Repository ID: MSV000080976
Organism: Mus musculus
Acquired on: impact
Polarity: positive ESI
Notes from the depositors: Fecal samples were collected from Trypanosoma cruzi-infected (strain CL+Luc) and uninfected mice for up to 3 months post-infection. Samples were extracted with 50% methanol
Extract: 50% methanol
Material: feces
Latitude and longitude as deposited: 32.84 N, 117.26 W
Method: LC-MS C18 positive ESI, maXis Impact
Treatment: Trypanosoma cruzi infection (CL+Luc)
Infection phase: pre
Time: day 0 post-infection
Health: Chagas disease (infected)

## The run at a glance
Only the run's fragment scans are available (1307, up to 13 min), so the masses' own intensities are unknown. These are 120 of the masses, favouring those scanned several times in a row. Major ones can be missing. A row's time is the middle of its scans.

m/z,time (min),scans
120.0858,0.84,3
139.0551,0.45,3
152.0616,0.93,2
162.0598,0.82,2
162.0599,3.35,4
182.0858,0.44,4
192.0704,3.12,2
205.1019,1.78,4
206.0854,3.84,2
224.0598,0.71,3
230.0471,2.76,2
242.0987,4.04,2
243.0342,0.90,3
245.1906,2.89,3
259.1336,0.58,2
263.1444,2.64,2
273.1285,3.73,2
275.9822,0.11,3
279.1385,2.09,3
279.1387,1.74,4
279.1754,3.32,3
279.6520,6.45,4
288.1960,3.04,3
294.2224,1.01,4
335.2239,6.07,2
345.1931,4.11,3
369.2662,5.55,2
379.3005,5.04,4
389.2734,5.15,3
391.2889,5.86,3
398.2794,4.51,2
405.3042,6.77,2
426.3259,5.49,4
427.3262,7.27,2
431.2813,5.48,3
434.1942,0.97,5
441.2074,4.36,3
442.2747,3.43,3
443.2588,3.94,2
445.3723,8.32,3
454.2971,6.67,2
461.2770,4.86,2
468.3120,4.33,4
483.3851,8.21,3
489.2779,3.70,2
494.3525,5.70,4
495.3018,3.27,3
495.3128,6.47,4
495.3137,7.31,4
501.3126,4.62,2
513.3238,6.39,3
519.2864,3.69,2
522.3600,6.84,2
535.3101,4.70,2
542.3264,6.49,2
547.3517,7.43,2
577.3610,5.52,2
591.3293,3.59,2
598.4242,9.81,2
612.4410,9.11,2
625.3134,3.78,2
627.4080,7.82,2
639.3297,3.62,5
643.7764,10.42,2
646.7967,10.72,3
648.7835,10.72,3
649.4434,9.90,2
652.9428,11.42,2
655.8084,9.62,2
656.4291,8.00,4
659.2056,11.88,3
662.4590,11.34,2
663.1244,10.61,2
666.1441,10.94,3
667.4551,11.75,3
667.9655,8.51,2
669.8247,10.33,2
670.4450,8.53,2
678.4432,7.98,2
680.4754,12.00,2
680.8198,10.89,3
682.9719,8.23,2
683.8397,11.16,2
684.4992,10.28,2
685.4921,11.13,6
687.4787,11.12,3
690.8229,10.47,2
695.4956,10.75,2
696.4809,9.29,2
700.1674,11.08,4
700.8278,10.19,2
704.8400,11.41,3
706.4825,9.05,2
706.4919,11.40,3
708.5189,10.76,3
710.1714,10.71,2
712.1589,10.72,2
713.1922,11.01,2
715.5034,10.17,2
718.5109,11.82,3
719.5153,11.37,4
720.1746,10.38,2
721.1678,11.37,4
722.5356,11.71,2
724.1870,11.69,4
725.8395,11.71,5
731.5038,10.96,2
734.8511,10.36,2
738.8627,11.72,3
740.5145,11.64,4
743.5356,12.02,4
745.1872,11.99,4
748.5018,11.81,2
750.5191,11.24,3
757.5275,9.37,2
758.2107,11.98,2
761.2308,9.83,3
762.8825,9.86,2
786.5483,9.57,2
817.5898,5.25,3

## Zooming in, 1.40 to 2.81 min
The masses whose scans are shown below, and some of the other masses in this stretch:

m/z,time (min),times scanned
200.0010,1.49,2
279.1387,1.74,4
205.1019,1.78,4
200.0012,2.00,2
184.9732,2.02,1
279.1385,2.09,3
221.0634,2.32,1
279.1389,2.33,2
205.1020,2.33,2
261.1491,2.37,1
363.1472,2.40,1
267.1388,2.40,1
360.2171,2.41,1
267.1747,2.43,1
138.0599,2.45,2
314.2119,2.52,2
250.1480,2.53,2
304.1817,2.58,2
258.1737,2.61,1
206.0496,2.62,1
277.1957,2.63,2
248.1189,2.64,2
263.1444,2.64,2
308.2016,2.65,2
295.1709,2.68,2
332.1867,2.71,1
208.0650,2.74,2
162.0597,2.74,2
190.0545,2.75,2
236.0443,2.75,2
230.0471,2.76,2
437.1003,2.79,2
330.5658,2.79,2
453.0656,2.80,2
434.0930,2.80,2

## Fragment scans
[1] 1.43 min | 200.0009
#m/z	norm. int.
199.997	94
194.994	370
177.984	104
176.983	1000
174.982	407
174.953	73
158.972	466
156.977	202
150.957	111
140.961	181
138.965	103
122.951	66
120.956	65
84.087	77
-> Likely inorganic or metal-containing ion. (p = 0.80)

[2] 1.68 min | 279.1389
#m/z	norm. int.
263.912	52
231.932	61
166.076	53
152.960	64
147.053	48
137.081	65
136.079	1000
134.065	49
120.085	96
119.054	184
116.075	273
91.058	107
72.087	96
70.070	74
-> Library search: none. Candidate ion formulas, none certain: C11H23N2O4S+ 0.16.

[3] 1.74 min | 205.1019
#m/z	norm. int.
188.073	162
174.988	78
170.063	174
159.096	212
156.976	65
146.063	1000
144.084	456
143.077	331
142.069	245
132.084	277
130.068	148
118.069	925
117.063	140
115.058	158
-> Formula only (level 4): C8H16N2O2S, [M+H]+.

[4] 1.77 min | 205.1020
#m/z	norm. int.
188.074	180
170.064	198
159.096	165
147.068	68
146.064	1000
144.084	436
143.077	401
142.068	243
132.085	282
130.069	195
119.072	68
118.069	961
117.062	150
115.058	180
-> Formula only (level 4): C8H16N2O2S, [M+H]+.

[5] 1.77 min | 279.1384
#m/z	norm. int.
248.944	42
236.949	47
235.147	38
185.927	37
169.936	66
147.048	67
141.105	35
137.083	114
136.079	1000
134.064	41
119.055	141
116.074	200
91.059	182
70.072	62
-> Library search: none. Candidate ion formulas, none certain: C11H23N2O4S+ 0.15.

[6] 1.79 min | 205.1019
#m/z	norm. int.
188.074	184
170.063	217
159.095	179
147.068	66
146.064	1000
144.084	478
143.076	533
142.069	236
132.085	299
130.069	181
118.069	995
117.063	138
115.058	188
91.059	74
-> Ion C8H17N2O2S+; neutral C8H16N2O2S, RDBE 2; structure open.

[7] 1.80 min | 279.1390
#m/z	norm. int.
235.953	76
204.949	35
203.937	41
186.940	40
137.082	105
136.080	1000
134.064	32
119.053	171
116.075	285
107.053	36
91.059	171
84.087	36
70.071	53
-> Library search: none. Candidate ion formulas, none certain: C11H23N2O4S+ 0.18.

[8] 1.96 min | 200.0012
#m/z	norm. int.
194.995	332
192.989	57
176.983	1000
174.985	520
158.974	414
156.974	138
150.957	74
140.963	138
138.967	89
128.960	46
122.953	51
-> Likely inorganic or metal-containing ion. (p = 0.80)

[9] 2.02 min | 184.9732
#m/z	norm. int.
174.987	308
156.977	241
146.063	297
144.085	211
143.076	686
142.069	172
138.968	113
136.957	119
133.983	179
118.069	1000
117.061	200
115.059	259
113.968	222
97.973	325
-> Likely inorganic or metal-containing ion. A better scan would help confirm this. (p = 0.77)

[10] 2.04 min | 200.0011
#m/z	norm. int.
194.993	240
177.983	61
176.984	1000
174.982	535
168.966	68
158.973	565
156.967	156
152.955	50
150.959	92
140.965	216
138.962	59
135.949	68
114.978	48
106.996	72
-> Likely inorganic or metal-containing ion. (p = 0.80)

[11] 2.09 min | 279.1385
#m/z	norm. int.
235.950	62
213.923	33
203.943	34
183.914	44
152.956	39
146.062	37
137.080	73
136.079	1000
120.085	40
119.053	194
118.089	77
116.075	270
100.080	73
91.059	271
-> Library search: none. Candidate ion formulas, none certain: C11H23N2O4S+ 0.16.

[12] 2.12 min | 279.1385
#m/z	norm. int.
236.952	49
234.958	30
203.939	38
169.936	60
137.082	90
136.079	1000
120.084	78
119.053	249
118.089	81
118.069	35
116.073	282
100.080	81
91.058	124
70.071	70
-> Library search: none. Candidate ion formulas, none certain: C11H23N2O4S+ 0.19.

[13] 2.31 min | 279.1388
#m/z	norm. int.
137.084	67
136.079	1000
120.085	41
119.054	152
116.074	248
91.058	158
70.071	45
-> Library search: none. Candidate ion formulas, none certain: C11H23N2O4S+ 0.18.

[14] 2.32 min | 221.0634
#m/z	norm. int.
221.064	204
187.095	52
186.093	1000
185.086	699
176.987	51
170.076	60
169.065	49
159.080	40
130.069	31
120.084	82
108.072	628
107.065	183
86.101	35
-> Best ion formula, uncertain: C9H15Cl2N2+. (p = 0.75)

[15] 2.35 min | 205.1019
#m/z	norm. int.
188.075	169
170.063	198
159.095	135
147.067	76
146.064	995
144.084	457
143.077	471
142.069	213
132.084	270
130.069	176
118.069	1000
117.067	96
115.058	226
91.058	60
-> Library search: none. Candidate ion formulas, none certain: C8H17N2O2S+ 0.89. If right, neutral C8H16N2O2S, [M+H]+. Mass differences fit NH3 to 188.075, CH2O2 to 159.095, C2H5NO2 to 130.069.

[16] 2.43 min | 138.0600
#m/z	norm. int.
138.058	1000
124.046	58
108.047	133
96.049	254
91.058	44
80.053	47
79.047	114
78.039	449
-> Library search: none. No formula scored well. Mass differences fit C2H2O to 96.049, C2H4O2 to 78.039.

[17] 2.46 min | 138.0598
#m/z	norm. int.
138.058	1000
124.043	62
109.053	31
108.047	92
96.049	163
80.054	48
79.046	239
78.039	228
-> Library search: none. No formula scored well. Mass differences fit C2H2O to 96.049, C2H4O2 to 78.039.

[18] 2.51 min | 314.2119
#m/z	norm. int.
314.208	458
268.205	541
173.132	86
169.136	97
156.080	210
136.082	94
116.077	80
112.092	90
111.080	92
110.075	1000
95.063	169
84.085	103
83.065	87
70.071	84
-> Best ion formula, uncertain: C15H28N3O4+. A better scan would help confirm this. Much of the strong signal is not assigned to this ion.

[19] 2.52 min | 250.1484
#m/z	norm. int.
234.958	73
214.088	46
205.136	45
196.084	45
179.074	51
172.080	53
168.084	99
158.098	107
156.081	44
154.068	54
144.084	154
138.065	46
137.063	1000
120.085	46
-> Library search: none. Candidate ion formulas, none certain: C11H24NO3S+ 0.25.

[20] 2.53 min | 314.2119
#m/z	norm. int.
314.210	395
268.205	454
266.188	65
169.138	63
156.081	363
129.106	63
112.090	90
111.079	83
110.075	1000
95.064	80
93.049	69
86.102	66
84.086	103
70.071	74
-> Best ion formula, uncertain: C15H28N3O4+. A better scan would help confirm this.

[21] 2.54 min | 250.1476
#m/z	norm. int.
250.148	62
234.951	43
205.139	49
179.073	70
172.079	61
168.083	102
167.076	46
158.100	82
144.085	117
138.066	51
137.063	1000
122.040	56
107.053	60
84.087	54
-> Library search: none. Candidate ion formulas, none certain: C11H24NO3S+ 0.33.

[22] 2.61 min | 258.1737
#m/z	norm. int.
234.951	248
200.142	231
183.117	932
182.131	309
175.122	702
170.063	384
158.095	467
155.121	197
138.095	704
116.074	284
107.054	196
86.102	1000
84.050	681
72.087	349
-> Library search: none. No formula scored well.

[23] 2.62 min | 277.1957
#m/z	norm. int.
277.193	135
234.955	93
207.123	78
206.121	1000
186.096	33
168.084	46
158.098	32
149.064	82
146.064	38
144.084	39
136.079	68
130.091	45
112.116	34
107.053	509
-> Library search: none. Candidate ion formulas, none certain: C13H29N2O2S+ 0.38.

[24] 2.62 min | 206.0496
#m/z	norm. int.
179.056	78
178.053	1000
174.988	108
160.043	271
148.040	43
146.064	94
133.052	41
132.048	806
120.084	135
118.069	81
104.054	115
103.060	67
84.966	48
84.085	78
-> Ion C7H12NO4S+, likely [M+H]+ of C7H11NO4S; structure open. A better scan would help confirm this. (p = 0.76)

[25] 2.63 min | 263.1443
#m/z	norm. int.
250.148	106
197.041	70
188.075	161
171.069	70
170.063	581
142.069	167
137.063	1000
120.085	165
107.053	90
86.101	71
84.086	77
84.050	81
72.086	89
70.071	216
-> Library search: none. Candidate ion formulas, none certain: C11H23N2O3S+ 0.30.

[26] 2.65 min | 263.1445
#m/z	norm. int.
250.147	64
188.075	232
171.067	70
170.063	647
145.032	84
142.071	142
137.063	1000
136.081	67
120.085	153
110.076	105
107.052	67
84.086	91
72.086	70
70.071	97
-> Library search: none. Candidate ion formulas, none certain: C11H23N2O3S+ 0.23.

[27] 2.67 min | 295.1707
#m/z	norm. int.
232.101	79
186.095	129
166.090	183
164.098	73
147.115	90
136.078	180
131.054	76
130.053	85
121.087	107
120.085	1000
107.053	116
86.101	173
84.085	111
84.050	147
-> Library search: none. Candidate ion formulas, none certain: C12H27N2O4S+ 0.11.

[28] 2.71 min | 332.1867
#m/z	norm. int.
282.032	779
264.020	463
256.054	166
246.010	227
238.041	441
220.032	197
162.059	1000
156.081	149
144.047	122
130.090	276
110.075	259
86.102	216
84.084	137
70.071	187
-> Best ion formula, uncertain: C19H26NO4+. A better scan would help confirm this. Much of the strong signal is not assigned to this ion.

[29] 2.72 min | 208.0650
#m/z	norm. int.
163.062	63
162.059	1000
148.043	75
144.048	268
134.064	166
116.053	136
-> Ion C7H14NO4S+, likely [M+H]+ of C7H13NO4S; structure open. (p = 0.83) Class: Carboxylic acids and derivatives.

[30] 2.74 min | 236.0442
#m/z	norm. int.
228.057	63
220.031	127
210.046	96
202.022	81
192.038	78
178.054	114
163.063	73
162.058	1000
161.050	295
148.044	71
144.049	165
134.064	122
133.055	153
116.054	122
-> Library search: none. Candidate ion formulas, none certain: C8H14NO3S2+ 0.14.

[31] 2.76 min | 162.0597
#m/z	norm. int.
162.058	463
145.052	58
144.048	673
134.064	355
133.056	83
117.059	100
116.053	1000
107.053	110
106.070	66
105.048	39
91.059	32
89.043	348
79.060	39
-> Ion C6H12NO2S+, likely [M+H]+ of C6H11NO2S; structure open. A better scan would help confirm this. (p = 0.71)

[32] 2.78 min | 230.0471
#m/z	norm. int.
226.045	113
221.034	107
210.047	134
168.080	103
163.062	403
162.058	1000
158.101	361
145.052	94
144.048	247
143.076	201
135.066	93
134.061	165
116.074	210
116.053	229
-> Comes out with scan 29, and together they fit one molecule, C7H13NO4S, as [M+H]+ there and [M+Na]+ here. So this ion is probably C7H13NNaO4S+.

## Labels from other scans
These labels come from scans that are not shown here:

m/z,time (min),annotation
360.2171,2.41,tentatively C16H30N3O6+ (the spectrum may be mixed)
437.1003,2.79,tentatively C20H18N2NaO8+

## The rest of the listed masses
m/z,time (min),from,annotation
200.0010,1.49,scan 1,probably an inorganic or metal-containing ion
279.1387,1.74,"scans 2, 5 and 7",unlabelled
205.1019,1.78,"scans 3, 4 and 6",probably C8H16N2O2S [M+H]+
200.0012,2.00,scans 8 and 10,probably an inorganic or metal-containing ion
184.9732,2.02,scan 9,probably an inorganic or metal-containing ion
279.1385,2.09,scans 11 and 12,unlabelled
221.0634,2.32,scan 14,tentatively C9H15Cl2N2+
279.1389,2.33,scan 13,unlabelled
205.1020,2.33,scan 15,unlabelled
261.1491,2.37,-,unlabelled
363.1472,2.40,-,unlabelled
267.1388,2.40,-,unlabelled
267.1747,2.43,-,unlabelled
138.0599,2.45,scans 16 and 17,unlabelled
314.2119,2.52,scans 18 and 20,tentatively C15H28N3O4+ (the spectrum may be mixed)
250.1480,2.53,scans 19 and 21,unlabelled
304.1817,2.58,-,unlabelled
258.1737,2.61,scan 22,unlabelled
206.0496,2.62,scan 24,probably C7H11NO4S [M+H]+
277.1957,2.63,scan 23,unlabelled
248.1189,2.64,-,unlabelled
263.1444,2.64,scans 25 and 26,unlabelled
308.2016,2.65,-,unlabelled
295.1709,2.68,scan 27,unlabelled
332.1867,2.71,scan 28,tentatively C19H26NO4+ (the spectrum may be mixed)
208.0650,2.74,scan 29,probably C7H13NO4S [M+H]+
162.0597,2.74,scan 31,probably C6H11NO2S [M+H]+
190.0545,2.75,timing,probably [M+H-H2O]+ of the molecule that gives 208.0650 (C7H13NO4S)
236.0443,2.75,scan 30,unlabelled
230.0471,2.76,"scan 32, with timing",probably [M+Na]+ of the molecule that gives 208.0650 (C7H13NO4S)
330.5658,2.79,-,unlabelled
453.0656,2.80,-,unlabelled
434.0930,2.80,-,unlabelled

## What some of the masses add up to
- At 2.74 min, 3 masses probably come from one molecule, C7H13NO4S: 208.0650 [M+H]+, 230.0471 [M+Na]+ and 190.0545 [M+H-H2O]+.